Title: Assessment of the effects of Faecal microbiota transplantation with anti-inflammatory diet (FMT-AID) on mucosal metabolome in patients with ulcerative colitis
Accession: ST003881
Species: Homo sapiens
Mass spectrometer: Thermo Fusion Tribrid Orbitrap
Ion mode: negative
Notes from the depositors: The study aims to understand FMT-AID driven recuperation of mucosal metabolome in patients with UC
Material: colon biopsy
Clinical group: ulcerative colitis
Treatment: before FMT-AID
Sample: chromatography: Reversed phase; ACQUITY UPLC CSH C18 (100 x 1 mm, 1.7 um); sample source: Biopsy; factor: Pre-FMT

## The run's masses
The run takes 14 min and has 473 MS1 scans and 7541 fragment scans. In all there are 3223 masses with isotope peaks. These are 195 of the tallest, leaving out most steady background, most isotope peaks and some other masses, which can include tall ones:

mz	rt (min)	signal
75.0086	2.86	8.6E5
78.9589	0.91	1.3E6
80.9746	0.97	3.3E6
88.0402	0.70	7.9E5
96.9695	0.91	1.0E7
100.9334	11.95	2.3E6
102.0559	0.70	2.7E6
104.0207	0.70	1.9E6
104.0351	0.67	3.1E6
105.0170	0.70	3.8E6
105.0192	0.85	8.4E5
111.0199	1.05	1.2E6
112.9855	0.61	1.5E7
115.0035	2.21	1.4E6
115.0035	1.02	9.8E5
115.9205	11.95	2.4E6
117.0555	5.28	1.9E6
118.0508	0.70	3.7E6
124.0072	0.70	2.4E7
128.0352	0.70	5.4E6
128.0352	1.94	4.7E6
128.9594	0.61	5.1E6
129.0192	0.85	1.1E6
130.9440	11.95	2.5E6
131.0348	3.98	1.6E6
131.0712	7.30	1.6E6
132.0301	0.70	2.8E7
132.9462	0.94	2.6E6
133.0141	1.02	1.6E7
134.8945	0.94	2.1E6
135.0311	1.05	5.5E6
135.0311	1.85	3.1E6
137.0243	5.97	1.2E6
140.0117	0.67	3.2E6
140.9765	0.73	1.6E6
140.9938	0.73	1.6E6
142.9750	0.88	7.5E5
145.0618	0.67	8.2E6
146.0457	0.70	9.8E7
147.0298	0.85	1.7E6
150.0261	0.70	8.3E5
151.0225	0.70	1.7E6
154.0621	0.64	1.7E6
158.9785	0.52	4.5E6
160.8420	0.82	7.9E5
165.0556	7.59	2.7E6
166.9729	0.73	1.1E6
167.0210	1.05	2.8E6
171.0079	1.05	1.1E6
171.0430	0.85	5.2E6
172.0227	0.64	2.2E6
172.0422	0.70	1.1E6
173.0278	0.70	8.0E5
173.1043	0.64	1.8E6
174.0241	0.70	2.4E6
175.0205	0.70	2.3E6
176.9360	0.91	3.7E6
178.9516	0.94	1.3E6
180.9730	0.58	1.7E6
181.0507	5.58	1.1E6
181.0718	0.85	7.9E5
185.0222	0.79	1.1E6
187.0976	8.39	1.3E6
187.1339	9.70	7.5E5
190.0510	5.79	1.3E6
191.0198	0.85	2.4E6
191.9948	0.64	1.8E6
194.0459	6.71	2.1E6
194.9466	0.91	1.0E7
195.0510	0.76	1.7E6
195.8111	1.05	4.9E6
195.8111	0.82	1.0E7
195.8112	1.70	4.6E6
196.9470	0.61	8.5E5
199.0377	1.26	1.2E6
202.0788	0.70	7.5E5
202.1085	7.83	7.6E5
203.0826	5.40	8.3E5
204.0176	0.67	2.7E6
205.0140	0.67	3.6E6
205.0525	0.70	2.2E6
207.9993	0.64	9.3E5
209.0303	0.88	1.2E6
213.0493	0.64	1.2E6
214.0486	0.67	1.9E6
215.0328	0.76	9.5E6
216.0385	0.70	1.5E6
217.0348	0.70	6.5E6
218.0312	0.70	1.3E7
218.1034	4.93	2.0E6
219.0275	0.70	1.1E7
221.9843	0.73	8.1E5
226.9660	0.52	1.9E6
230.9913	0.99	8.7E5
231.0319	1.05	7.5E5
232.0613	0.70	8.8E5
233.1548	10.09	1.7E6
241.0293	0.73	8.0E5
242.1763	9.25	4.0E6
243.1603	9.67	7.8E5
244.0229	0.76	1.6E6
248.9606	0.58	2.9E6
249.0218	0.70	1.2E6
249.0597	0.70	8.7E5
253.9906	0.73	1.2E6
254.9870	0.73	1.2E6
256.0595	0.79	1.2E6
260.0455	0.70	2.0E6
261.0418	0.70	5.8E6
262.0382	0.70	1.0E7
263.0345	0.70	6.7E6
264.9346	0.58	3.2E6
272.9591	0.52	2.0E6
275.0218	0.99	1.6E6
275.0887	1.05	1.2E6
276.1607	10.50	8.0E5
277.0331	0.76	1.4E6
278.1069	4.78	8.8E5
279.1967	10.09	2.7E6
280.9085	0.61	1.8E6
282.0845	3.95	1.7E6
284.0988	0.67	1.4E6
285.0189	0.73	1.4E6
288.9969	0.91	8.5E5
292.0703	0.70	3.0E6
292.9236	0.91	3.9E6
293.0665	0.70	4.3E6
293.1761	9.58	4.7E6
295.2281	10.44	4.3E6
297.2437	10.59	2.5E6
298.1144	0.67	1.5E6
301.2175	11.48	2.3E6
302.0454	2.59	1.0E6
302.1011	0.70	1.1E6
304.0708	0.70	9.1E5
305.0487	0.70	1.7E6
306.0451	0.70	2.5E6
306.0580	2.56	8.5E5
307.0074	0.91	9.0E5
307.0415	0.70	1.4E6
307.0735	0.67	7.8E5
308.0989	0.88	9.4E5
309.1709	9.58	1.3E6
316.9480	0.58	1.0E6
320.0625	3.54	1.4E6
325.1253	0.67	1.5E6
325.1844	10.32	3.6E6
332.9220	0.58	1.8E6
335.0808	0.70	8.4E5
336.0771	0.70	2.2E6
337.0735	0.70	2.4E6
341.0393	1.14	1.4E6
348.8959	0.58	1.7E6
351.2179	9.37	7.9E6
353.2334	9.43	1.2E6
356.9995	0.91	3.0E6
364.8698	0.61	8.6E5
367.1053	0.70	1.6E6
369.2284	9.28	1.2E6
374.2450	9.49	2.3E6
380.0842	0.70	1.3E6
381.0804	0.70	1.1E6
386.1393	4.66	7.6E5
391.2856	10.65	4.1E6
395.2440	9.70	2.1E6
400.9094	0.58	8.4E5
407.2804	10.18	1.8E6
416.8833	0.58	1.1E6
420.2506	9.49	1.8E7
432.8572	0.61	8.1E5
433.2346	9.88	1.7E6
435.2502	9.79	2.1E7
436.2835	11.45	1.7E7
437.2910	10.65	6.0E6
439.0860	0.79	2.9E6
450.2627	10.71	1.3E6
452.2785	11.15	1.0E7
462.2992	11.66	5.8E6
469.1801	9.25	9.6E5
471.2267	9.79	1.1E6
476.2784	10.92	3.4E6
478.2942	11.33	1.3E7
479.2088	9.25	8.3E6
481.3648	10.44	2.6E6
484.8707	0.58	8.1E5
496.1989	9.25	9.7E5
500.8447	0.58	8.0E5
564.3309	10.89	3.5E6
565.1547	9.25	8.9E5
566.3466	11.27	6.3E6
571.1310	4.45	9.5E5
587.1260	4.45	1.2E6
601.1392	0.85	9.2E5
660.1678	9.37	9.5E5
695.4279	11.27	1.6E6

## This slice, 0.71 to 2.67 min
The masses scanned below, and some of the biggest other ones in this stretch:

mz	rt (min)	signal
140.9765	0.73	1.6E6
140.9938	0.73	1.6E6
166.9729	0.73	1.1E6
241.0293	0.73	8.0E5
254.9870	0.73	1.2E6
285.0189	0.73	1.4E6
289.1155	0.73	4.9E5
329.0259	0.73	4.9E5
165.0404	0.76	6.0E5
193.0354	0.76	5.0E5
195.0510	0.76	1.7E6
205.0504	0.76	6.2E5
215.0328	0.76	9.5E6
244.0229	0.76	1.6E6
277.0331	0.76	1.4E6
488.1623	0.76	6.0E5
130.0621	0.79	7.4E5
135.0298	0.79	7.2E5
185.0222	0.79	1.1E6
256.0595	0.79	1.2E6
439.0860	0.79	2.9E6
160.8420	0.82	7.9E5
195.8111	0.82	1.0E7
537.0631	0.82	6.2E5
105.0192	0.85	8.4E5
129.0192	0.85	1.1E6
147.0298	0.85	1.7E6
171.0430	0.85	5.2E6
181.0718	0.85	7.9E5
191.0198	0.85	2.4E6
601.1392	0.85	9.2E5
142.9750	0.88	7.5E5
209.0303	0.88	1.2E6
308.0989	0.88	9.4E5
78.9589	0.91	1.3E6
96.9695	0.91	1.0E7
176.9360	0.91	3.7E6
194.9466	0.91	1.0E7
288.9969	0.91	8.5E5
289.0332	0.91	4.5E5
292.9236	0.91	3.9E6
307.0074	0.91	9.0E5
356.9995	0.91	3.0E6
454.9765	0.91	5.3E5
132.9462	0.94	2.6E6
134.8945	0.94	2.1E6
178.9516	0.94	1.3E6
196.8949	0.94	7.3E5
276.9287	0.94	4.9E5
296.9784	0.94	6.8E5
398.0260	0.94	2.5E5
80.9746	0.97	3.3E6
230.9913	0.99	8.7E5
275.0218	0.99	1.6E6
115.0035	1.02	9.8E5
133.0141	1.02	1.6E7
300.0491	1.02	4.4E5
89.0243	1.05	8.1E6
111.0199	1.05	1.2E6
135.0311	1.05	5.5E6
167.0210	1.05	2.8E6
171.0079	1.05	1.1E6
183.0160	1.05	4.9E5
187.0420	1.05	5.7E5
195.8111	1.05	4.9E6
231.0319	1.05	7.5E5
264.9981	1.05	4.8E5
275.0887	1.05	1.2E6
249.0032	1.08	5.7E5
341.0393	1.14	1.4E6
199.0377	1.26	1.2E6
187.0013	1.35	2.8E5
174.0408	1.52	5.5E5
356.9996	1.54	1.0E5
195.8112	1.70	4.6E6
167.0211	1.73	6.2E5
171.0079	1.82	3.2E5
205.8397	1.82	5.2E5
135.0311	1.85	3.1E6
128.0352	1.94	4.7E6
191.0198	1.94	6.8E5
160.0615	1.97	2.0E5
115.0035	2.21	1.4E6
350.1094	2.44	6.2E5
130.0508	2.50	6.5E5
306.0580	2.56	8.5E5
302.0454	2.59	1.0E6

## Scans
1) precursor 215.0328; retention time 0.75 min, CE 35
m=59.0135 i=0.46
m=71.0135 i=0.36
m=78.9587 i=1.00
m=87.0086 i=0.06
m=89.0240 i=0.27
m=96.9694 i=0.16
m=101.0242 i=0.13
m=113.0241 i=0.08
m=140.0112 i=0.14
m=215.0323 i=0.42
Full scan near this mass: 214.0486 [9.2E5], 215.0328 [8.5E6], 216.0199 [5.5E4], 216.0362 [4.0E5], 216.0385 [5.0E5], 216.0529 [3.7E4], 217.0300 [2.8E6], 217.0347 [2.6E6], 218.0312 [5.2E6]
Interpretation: Likely formula C5H13O7P ([M-H]-, ion C5H12O7P-).
Annotated peaks: m/z 215.0323 C5H12O7P- precursor; m/z 113.0241 C5H5O3-; m/z 101.0242 C4H5O3-; m/z 96.9694 H2O4P-; m/z 89.0240 C3H5O3-; m/z 87.0086 C3H3O3-; m/z 78.9587 O3P-; m/z 71.0135 C3H3O2-; m/z 59.0135 C2H3O2-

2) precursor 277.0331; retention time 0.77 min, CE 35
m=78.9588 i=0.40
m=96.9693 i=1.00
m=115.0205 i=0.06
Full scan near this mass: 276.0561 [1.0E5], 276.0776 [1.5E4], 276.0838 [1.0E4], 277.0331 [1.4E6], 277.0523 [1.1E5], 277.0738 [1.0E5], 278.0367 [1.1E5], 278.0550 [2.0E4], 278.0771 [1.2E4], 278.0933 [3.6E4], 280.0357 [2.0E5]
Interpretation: Composition C6H14O10P-; not identified further. Likely class: Organic phosphoric acids and derivatives. A better scan would help confirm this.
Annotated peaks: m/z 96.9693 H2O4P-; m/z 78.9588 O3P-

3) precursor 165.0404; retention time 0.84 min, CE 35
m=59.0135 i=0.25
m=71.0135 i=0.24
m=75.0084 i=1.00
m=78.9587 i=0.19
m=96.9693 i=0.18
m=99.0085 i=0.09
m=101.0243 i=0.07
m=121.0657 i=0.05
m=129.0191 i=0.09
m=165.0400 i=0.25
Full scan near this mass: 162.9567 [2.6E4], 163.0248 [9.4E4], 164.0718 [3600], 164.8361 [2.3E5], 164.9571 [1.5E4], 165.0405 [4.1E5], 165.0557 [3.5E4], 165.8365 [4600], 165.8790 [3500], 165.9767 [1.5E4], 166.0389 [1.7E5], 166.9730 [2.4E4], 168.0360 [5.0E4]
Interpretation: Composition C5H9O6-; not identified further. Likely class: Organooxygen compounds.
Annotated peaks: m/z 165.0400 C5H9O6- precursor; m/z 129.0191 C5H5O4-; m/z 101.0243 C4H5O3-; m/z 99.0085 C4H3O3-; m/z 75.0084 C2H3O3-; m/z 71.0135 C3H3O2-; m/z 59.0135 C2H3O2-

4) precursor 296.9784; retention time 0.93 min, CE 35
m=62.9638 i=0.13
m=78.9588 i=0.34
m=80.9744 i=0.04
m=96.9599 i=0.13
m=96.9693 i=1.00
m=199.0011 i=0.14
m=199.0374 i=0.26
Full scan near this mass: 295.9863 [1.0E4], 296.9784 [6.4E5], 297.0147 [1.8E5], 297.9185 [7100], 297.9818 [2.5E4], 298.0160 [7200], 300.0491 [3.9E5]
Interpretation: Likely formula C4H12O11P2 ([M-H]-, ion C4H11O11P2-).
Annotated peaks: m/z 199.0011 C4H8O7P-; m/z 96.9693 H2O4P-; m/z 80.9744 H2O3P-; m/z 78.9588 O3P-
Possible structures for C4H12O11P2 [M-H]- (probability): 14% O=P(O)(O)OCC(O)C(O)C(O)OP(=O)(O)O (in silico); 11% O=P(O)(O)OP(=O)(O)OC(O)C(O)C(O)CO; 3% O=P(O)(O)OCC(O)C(COP(=O)(O)O)OO (in silico); 72% something else

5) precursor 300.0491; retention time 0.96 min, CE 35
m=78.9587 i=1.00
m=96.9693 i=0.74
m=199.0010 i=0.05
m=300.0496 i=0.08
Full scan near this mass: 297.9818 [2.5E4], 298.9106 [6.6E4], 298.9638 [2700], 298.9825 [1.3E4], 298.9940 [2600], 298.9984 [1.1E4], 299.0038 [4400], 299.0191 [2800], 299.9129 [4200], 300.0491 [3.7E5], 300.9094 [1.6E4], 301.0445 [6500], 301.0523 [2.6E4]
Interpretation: Composition C8H15NO9P-; not identified further. Likely class: Organooxygen compounds.
Annotated peaks: m/z 300.0496 C8H15NO9P- precursor; m/z 199.0010 C4H8O7P-; m/z 96.9693 H2O4P-; m/z 78.9587 O3P-

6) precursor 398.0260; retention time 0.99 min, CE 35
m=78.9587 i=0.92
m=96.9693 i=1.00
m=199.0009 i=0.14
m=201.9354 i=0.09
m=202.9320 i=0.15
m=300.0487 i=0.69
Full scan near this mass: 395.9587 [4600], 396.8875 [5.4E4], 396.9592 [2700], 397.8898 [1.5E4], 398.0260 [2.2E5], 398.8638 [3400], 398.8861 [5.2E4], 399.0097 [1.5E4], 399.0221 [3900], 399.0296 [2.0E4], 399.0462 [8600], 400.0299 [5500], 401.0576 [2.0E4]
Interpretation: Composition C8H18NO13P2-; not identified further.
Annotated peaks: m/z 300.0487 C8H15NO9P-; m/z 199.0009 C4H8O7P-; m/z 96.9693 H2O4P-; m/z 78.9587 O3P-

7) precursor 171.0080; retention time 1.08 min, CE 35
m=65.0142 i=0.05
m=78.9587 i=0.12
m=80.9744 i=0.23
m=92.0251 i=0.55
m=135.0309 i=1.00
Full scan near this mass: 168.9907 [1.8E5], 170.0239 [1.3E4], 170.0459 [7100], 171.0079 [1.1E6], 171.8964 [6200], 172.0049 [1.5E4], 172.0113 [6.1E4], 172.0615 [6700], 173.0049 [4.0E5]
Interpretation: Composition C5H4ClN4O-; not identified further.
Annotated peaks: m/z 135.0309 C5H3N4O-; m/z 92.0251 C4H2N3-; m/z 65.0142 C3HN2-

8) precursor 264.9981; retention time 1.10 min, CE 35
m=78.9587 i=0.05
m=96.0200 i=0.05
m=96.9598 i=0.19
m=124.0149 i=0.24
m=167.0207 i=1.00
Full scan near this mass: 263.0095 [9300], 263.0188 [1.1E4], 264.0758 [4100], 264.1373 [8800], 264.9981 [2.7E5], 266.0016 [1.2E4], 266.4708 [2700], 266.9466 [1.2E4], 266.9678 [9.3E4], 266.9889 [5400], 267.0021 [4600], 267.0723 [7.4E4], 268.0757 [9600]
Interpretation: C5H6N4O7P- fits the precursor's mass; [M-H]- of C5H7N4O7P. Structure not assigned.
Annotated peaks: m/z 167.0207 C5H3N4O3-; m/z 124.0149 C4H2N3O2-; m/z 96.0200 C3H2N3O-; m/z 78.9587 O3P-

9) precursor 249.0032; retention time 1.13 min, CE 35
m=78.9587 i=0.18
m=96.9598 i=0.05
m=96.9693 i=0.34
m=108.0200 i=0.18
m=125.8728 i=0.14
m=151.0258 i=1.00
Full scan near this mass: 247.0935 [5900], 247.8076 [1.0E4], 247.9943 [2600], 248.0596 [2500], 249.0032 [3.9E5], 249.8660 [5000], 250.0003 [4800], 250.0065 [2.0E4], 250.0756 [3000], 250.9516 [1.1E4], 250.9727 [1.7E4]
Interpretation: Ion C5H6N4O6P-; neutral C5H7N4O6P, RDBE 5; structure open.
Annotated peaks: m/z 151.0258 C5H3N4O2-; m/z 108.0200 C4H2N3O-; m/z 96.9693 H2O4P-; m/z 78.9587 O3P-

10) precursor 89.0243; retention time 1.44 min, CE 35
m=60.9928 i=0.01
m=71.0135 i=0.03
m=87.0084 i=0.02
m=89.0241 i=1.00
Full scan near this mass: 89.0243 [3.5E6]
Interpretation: Composition C3H5O3-; not identified further. Possibly formed in the source.
Annotated peaks: m/z 89.0241 C3H5O3- precursor; m/z 71.0135 C3H3O2-; m/z 60.9928 CHO3-

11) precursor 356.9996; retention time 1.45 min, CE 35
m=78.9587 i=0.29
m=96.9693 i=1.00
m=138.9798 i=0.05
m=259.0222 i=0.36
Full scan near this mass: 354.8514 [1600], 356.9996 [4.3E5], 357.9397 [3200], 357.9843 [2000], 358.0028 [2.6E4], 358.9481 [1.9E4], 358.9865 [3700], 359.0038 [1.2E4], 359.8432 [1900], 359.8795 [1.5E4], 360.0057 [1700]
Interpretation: Composition C6H15O13P2-; not identified further.
Annotated peaks: m/z 259.0222 C6H12O9P-; m/z 138.9798 C2H4O5P-; m/z 96.9693 H2O4P-; m/z 78.9587 O3P-

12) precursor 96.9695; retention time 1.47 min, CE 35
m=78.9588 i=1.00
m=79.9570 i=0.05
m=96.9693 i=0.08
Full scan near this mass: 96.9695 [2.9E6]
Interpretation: Composition H2O4P-; not identified further. Possibly formed in the source.
Annotated peaks: m/z 96.9693 H2O4P- precursor; m/z 78.9588 O3P-

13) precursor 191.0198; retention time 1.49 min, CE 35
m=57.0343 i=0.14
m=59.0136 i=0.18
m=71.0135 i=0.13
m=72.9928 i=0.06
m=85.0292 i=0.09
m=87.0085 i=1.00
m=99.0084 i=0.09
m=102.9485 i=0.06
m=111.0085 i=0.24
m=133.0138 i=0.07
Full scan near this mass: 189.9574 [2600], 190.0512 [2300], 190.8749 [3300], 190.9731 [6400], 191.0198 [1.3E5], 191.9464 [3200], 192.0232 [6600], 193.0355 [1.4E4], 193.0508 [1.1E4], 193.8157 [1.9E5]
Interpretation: Likely formula C6H8O7 ([M-H]-, ion C6H7O7-).
Annotated peaks: m/z 133.0138 C4H5O5-; m/z 111.0085 C5H3O3-; m/z 99.0084 C4H3O3-; m/z 87.0085 C3H3O3-; m/z 85.0292 C4H5O2-; m/z 72.9928 C2HO3-; m/z 71.0135 C3H3O2-; m/z 59.0136 C2H3O2-; m/z 57.0343 C3H5O-
Possible structures for C6H8O7 [M-H]- (probability): 12% 3,5,6-trihydroxy-4-oxooxane-2-carboxylic acid, O=C1C(O)C(O)OC(C(=O)O)C1O; 8% O=CC(O)C(O)C(=O)C(O)C(=O)O (in silico); 7% Glucaro-1,4-lactone, O=C1OC(C(O)C(=O)O)C(O)C1O; 73% something else

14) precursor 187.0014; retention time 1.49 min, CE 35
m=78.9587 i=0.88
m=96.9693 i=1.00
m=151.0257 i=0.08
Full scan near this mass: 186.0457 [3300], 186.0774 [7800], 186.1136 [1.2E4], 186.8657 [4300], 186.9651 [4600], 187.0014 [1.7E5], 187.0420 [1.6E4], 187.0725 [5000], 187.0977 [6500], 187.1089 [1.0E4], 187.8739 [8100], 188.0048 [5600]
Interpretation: Likely formula C3H9O7P ([M-H]-, ion C3H8O7P-). Likely class: Organic phosphoric acids and derivatives.
Annotated peaks: m/z 96.9693 H2O4P-; m/z 78.9587 O3P-
Possible structures for C3H9O7P [M-H]- (probability): 32% [(2R)-2,3,3-trihydroxypropyl] dihydrogen phosphate, O=P(O)(O)OCC(O)C(O)O; 11% 1,2,3-trihydroxypropyl dihydrogen phosphate, O=P(O)(O)OC(O)C(O)CO; 6% 2,2,3-trihydroxypropyl dihydrogen phosphate, O=P(O)(O)OCC(O)(O)CO; 3% CC(O)C(O)(O)OP(=O)(O)O (in silico); 48% something else

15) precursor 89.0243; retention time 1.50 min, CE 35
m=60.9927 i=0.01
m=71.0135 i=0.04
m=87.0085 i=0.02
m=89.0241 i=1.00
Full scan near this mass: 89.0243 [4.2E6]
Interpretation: Composition C3H5O3-; not identified further. Possibly formed in the source.
Annotated peaks: m/z 89.0241 C3H5O3- precursor; m/z 71.0135 C3H3O2-; m/z 60.9927 CHO3-

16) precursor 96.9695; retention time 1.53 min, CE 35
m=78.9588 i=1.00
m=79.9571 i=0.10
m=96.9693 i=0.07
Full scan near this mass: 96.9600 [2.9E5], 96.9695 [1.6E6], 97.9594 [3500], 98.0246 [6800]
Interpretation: Composition H2O4P-; not identified further. Possibly formed in the source.
Annotated peaks: m/z 96.9693 H2O4P- precursor; m/z 78.9588 O3P-

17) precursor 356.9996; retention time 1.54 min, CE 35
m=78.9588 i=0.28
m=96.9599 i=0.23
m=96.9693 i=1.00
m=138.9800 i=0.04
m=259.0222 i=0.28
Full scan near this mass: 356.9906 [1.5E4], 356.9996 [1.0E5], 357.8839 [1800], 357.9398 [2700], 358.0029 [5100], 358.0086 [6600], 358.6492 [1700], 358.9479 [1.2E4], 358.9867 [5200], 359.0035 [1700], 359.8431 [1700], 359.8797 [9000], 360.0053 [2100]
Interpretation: Composition C6H15O13P2-; not identified further.
Annotated peaks: m/z 259.0222 C6H12O9P-; m/z 138.9800 C2H4O5P-; m/z 96.9693 H2O4P-; m/z 78.9588 O3P-

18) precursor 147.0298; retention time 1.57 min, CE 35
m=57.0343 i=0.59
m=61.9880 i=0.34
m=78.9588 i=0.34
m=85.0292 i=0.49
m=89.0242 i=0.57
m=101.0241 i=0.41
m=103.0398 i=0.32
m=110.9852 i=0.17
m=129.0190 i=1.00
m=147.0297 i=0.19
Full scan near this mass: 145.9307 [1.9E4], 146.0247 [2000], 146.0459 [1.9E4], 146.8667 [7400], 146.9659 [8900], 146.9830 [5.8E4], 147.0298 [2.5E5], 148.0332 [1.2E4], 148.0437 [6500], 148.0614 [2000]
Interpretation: Composition C5H7O5-; not identified further.
Annotated peaks: m/z 147.0297 C5H7O5- precursor; m/z 129.0190 C5H5O4-; m/z 103.0398 C4H7O3-; m/z 101.0241 C4H5O3-; m/z 89.0242 C3H5O3-; m/z 85.0292 C4H5O2-; m/z 57.0343 C3H5O-

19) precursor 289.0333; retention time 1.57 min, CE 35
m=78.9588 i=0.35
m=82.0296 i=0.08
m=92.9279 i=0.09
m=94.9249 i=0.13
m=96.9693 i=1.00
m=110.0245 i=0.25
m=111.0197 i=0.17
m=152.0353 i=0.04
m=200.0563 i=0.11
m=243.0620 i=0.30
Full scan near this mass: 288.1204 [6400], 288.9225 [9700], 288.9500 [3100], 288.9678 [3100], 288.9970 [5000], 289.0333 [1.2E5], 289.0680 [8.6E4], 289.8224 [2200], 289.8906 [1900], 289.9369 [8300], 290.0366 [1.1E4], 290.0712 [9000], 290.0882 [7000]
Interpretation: Likely formula C7H15O10P ([M-H]-, ion C7H14O10P-). Likely class: Organooxygen compounds.
Annotated peaks: m/z 96.9693 H2O4P-; m/z 78.9588 O3P-

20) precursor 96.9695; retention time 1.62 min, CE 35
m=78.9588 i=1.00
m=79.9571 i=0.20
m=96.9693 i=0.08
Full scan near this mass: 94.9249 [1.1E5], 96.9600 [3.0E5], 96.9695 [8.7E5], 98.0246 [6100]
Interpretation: Composition H2O4P-; not identified further. Possibly formed in the source.
Annotated peaks: m/z 96.9693 H2O4P- precursor; m/z 78.9588 O3P-

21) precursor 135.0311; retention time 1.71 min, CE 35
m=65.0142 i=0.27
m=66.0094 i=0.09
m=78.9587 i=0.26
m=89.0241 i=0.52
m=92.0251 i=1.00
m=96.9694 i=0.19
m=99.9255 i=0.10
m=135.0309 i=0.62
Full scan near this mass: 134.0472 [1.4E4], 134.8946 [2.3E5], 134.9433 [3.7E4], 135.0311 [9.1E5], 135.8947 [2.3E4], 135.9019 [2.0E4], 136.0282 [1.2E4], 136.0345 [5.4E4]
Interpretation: Composition C5H3N4O-; not identified further.
Annotated peaks: m/z 135.0309 C5H3N4O- precursor; m/z 92.0251 C4H2N3-; m/z 65.0142 C3HN2-

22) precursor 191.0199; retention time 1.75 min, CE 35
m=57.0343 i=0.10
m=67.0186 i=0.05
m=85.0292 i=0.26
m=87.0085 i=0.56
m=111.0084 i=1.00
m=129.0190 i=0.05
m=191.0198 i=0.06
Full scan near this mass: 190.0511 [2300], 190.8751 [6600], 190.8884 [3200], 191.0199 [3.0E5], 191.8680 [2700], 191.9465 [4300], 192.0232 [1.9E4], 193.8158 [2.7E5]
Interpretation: Citric acid, C6H8O7, [M-H]-, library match (level 2). SMILES O=C(O)CC(O)(CC(=O)O)C(=O)O. Belongs to Organic acids and derivatives > Carboxylic acids and derivatives.
Annotated peaks: m/z 191.0198 C6H7O7- precursor; m/z 129.0190 C5H5O4-; m/z 111.0084 C5H3O3-; m/z 87.0085 C3H3O3-; m/z 85.0292 C4H5O2-; m/z 67.0186 C4H3O-; m/z 57.0343 C3H5O-

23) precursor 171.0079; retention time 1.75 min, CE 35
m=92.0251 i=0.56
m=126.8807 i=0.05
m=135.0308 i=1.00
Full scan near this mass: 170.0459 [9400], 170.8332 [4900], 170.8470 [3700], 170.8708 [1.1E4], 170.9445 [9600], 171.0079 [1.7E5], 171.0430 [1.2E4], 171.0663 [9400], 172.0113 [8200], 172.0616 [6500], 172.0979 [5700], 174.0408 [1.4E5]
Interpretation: Composition C5H4ClN4O-; not identified further.
Annotated peaks: m/z 135.0308 C5H3N4O-; m/z 92.0251 C4H2N3-

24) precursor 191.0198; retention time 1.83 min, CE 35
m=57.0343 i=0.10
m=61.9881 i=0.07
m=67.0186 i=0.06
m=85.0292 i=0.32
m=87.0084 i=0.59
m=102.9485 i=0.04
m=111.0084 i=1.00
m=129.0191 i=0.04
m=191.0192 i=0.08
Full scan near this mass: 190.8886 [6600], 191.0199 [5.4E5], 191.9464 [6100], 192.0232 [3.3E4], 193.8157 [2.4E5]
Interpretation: Citric acid, C6H8O7, [M-H]-, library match (level 2). SMILES O=C(O)CC(O)(CC(=O)O)C(=O)O. (Organic acids and derivatives / Carboxylic acids and derivatives).
Annotated peaks: m/z 191.0192 C6H7O7- precursor; m/z 129.0191 C5H5O4-; m/z 111.0084 C5H3O3-; m/z 87.0084 C3H3O3-; m/z 85.0292 C4H5O2-; m/z 67.0186 C4H3O-; m/z 57.0343 C3H5O-

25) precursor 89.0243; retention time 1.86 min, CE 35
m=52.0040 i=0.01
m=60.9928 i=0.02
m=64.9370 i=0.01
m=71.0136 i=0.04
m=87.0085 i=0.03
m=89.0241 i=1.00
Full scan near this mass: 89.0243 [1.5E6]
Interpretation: Composition C3H5O3-; not identified further.
Annotated peaks: m/z 89.0241 C3H5O3- precursor; m/z 71.0136 C3H3O2-; m/z 60.9928 CHO3-

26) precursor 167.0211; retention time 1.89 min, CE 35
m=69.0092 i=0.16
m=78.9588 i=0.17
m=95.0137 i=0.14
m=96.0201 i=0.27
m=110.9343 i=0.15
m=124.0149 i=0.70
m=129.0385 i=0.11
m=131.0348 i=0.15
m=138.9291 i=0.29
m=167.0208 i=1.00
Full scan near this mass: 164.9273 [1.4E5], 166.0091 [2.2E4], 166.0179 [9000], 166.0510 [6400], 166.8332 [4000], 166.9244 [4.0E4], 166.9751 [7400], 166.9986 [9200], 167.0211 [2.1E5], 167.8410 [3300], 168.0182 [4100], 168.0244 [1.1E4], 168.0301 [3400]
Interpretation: Composition C5H3N4O3-; not identified further.
Annotated peaks: m/z 167.0208 C5H3N4O3- precursor; m/z 124.0149 C4H2N3O2-; m/z 96.0201 C3H2N3O-; m/z 69.0092 C2HN2O-

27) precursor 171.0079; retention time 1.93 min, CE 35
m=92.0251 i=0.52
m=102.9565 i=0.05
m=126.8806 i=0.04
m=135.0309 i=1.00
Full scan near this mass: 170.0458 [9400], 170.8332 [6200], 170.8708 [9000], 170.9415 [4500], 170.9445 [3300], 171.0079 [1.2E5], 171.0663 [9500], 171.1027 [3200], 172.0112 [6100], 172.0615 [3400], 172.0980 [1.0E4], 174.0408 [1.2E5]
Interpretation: Composition C5H4ClN4O-; not identified further.
Annotated peaks: m/z 135.0309 C5H3N4O-; m/z 92.0251 C4H2N3-

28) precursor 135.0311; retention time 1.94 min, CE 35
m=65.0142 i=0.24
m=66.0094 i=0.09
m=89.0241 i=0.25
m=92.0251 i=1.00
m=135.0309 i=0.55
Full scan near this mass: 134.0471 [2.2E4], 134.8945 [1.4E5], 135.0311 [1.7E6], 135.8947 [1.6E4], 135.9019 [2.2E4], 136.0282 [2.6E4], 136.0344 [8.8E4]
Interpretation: Composition C5H3N4O-; not identified further.
Annotated peaks: m/z 135.0309 C5H3N4O- precursor; m/z 92.0251 C4H2N3-; m/z 65.0142 C3HN2-

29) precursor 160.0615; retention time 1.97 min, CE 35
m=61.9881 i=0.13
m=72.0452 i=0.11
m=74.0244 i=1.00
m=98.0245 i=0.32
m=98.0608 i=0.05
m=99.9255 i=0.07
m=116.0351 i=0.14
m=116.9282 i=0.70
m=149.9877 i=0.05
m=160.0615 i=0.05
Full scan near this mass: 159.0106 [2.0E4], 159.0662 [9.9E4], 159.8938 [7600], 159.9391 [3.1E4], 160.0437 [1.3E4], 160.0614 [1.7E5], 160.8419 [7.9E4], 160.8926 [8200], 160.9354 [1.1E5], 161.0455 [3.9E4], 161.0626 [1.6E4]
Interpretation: Composition C6H10NO4-; not identified further. Likely class: Carboxylic acids and derivatives.
Annotated peaks: m/z 160.0615 C6H10NO4- precursor; m/z 116.0351 C4H6NO3-; m/z 98.0608 C5H8NO-; m/z 98.0245 C4H4NO2-; m/z 74.0244 C2H4NO2-; m/z 72.0452 C3H6NO-

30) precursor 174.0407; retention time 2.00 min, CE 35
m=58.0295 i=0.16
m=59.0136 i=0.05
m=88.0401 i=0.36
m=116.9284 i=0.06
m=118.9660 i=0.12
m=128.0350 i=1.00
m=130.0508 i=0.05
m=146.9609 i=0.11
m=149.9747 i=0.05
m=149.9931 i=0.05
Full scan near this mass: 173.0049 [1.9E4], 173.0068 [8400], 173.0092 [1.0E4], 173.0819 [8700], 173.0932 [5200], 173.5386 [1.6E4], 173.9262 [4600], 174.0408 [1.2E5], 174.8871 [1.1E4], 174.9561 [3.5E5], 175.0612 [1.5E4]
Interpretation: Composition C6H8NO5-; not identified further. Likely class: Carboxylic acids and derivatives.
Annotated peaks: m/z 130.0508 C5H8NO3-; m/z 128.0350 C5H6NO3-; m/z 88.0401 C3H6NO2-; m/z 59.0136 C2H3O2-; m/z 58.0295 C2H4NO-

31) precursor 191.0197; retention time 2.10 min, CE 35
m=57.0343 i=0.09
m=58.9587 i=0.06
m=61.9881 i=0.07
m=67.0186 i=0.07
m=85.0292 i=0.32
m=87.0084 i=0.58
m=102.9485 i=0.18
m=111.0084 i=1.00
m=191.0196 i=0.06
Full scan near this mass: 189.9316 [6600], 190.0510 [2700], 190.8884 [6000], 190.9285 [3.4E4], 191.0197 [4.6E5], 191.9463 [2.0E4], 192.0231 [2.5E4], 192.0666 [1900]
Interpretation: Citric acid, C6H8O7, [M-H]-, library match (level 2). SMILES OC(CC(=O)O)(CC(=O)O)C(=O)O. Compound class: Organic acids and derivatives > Carboxylic acids and derivatives.
Annotated peaks: m/z 191.0196 C6H7O7- precursor; m/z 111.0084 C5H3O3-; m/z 87.0084 C3H3O3-; m/z 85.0292 C4H5O2-; m/z 67.0186 C4H3O-; m/z 57.0343 C3H5O-

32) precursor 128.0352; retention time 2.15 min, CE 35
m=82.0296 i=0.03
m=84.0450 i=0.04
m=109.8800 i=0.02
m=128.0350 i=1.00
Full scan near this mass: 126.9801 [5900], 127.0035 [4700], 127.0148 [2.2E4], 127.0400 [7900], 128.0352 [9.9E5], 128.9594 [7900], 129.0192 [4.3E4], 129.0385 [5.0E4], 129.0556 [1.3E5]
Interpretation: Composition C5H6NO3-; not identified further.
Annotated peaks: m/z 128.0350 C5H6NO3- precursor; m/z 84.0450 C4H6NO-; m/z 82.0296 C4H4NO-

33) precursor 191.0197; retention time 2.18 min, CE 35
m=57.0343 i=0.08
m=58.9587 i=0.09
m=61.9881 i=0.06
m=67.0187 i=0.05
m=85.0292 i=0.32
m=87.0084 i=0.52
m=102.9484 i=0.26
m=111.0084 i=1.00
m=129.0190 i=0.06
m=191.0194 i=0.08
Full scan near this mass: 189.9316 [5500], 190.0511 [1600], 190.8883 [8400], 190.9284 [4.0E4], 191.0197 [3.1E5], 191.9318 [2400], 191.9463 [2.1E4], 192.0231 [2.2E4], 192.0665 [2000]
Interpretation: Citric acid, C6H8O7, [M-H]-, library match (level 2). SMILES O=C(O)CC(O)(CC(=O)O)C(=O)O. Class: Carboxylic acids and derivatives.
Annotated peaks: m/z 191.0194 C6H7O7- precursor; m/z 129.0190 C5H5O4-; m/z 111.0084 C5H3O3-; m/z 87.0084 C3H3O3-; m/z 85.0292 C4H5O2-; m/z 67.0187 C4H3O-; m/z 57.0343 C3H5O-

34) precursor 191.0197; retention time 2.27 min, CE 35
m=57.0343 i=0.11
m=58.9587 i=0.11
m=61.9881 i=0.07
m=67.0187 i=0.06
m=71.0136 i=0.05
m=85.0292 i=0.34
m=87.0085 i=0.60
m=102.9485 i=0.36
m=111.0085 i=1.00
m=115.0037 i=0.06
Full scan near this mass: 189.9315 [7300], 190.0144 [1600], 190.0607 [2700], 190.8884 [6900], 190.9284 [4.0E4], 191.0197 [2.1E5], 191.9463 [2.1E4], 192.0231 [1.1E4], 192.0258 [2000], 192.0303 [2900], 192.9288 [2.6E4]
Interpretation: [M-H]-, C6H8O7, O=C(O)CC(O)(CC(=O)O)C(=O)O, Citric acid [level 2]. Class: Organic acids and derivatives > Carboxylic acids and derivatives.
Annotated peaks: m/z 111.0085 C5H3O3-; m/z 87.0085 C3H3O3-; m/z 85.0292 C4H5O2-; m/z 67.0187 C4H3O-; m/z 57.0343 C3H5O-

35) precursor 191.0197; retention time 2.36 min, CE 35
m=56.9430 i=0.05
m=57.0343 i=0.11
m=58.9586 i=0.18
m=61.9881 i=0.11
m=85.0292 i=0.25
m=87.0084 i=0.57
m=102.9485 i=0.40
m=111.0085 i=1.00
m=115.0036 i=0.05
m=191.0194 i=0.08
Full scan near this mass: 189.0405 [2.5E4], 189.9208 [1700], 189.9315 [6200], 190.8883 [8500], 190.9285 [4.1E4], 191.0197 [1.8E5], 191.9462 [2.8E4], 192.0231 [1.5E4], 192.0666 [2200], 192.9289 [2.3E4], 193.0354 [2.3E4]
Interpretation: Citric acid, C6H8O7, [M-H]-, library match (level 2). SMILES O=C(O)CC(O)(CC(=O)O)C(=O)O. Belongs to Organic acids and derivatives > Carboxylic acids and derivatives.
Annotated peaks: m/z 191.0194 C6H7O7- precursor; m/z 111.0085 C5H3O3-; m/z 87.0084 C3H3O3-; m/z 85.0292 C4H5O2-; m/z 57.0343 C3H5O-

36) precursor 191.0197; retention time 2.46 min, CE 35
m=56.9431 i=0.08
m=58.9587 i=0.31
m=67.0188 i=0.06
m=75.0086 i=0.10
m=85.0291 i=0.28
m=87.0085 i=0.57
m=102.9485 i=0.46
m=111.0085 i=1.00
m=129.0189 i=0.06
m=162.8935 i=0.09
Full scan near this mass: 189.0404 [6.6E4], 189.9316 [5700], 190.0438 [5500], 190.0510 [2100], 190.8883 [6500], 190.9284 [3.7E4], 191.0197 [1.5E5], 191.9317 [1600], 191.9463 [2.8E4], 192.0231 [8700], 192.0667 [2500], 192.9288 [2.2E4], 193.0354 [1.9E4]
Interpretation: Citric acid, O=C(O)CC(O)(CC(=O)O)C(=O)O; C6H8O7, [M-H]-. No standard was run. Likely class: Carboxylic acids and derivatives.
Annotated peaks: m/z 129.0189 C5H5O4-; m/z 111.0085 C5H3O3-; m/z 87.0085 C3H3O3-; m/z 85.0291 C4H5O2-; m/z 75.0086 C2H3O3-; m/z 67.0188 C4H3O-
Possible structures for C6H8O7 [M-H]- (probability): 94% Citric acid, O=C(O)CC(O)(CC(=O)O)C(=O)O; 6% something else

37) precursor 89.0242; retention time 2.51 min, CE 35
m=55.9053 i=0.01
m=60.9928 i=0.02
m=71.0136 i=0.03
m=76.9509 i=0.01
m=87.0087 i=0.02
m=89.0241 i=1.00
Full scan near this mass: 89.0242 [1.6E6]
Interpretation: Likely formula C3H6O3 ([M-H]-, ion C3H5O3-).
Annotated peaks: m/z 89.0241 C3H5O3- precursor; m/z 71.0136 C3H3O2-; m/z 60.9928 CHO3-
Possible structures for C3H6O3 [M-H]- (probability): 35% Dihydroxyacetone, O=C(CO)CO; 4% Lactic acid, CC(O)C(=O)O; 3% Glyceraldehyde, O=CC(O)CO; 58% something else

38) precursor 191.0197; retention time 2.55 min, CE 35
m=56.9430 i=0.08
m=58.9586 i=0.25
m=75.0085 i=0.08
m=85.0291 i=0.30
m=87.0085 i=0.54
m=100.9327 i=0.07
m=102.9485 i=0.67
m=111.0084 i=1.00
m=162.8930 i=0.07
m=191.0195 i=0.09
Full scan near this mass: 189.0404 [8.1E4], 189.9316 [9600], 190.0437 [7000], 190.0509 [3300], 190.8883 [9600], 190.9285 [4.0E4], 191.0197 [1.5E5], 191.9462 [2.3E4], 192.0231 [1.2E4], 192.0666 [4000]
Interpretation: Citric acid, O=C(O)CC(O)(CC(=O)O)C(=O)O; C6H8O7, [M-H]-. No standard was run. Likely class: Carboxylic acids and derivatives.
Annotated peaks: m/z 191.0195 C6H7O7- precursor; m/z 111.0084 C5H3O3-; m/z 87.0085 C3H3O3-; m/z 85.0291 C4H5O2-; m/z 75.0085 C2H3O3-
Possible structures for C6H8O7 [M-H]- (probability): 95% Citric acid, O=C(O)CC(O)(CC(=O)O)C(=O)O; 5% something else

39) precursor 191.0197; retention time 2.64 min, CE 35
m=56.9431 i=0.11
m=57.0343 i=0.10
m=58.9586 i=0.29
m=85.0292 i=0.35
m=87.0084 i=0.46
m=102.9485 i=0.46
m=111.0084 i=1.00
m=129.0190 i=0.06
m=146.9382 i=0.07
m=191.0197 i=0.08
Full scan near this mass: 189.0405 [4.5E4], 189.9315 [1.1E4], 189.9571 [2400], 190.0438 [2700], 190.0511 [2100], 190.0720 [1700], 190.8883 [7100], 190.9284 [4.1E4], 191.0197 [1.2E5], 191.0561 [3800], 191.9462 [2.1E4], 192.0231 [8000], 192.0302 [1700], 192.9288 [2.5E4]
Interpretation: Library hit: Citric acid; C6H8O7; [M-H]-; O=C(O)CC(O)(CC(=O)O)C(=O)O. Compound class: Organic acids and derivatives > Carboxylic acids and derivatives.
Annotated peaks: m/z 191.0197 C6H7O7- precursor; m/z 129.0190 C5H5O4-; m/z 111.0084 C5H3O3-; m/z 87.0084 C3H3O3-; m/z 85.0292 C4H5O2-; m/z 57.0343 C3H5O-

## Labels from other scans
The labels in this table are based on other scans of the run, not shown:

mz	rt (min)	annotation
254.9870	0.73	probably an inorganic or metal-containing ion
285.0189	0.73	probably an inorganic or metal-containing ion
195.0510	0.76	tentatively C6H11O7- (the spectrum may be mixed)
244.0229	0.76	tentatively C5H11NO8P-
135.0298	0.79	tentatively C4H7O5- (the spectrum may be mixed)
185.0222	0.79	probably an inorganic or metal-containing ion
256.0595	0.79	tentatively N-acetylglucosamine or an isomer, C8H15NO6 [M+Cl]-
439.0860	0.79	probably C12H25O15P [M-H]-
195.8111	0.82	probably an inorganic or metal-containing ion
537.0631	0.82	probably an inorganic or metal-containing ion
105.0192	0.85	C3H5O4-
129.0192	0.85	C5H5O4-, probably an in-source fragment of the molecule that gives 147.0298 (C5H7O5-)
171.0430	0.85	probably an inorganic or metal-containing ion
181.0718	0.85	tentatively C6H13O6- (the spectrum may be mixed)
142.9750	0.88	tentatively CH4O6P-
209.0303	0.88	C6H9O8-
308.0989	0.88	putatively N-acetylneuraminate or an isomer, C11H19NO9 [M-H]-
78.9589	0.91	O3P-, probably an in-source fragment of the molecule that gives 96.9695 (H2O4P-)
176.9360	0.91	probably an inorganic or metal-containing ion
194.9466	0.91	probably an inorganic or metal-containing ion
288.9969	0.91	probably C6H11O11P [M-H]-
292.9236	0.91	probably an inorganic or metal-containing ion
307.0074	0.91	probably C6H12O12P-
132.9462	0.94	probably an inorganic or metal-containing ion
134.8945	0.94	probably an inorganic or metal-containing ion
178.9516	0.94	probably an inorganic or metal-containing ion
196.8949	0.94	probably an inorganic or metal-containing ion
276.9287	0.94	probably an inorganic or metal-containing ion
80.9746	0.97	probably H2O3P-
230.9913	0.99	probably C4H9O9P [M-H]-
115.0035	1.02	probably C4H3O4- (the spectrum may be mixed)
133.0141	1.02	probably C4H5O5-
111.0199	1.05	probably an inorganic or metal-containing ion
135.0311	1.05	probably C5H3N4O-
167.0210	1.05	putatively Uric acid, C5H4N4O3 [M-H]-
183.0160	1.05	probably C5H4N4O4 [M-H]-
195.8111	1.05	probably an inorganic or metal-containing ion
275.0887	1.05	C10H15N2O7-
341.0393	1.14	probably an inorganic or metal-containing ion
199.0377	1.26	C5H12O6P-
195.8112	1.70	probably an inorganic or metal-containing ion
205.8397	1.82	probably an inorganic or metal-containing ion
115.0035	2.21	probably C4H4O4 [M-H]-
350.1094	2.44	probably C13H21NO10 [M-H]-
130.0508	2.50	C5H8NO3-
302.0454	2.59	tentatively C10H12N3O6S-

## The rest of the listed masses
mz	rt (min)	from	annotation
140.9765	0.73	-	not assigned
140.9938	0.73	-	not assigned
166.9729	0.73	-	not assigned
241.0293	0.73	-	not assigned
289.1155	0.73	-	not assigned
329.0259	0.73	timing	probably [M+CF3COO]- of the molecule that gives 215.0328 (C5H13O7P)
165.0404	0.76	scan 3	C5H9O6-
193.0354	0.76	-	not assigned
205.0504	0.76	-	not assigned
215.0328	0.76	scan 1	probably C5H13O7P [M-H]-
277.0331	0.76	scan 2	probably C6H14O10P-
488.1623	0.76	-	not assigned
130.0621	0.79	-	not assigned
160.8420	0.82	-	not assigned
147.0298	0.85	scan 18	C5H7O5-
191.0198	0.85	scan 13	probably C6H8O7 [M-H]-
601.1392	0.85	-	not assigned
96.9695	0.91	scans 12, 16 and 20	probably H2O4P-
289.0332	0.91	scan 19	probably C7H15O10P [M-H]-
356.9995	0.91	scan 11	C6H15O13P2-
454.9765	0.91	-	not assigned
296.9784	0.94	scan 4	probably C4H12O11P2 [M-H]-
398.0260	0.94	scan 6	C8H18NO13P2-
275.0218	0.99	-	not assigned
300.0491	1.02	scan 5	C8H15NO9P-
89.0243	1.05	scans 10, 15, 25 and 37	probably C3H6O3 [M-H]-
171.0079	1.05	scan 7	C5H4ClN4O-
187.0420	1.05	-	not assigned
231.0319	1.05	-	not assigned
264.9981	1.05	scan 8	probably C5H7N4O7P [M-H]-
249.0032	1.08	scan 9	C5H6N4O6P-
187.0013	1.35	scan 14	probably C3H9O7P [M-H]-
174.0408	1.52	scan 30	C6H8NO5-
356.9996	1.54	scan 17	C6H15O13P2-
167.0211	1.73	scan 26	C5H3N4O3-
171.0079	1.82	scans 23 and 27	C5H4ClN4O-
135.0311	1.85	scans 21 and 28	C5H3N4O-
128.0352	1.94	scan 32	C5H6NO3-
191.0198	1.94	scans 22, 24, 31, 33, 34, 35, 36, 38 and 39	putatively Citric acid, C6H8O7 [M-H]-
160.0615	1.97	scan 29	C6H10NO4-
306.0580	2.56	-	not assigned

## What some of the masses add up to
- At 0.76 min, 2 masses probably come from one molecule, C5H13O7P: 215.0328 [M-H]- and 329.0259 [M+CF3COO]-.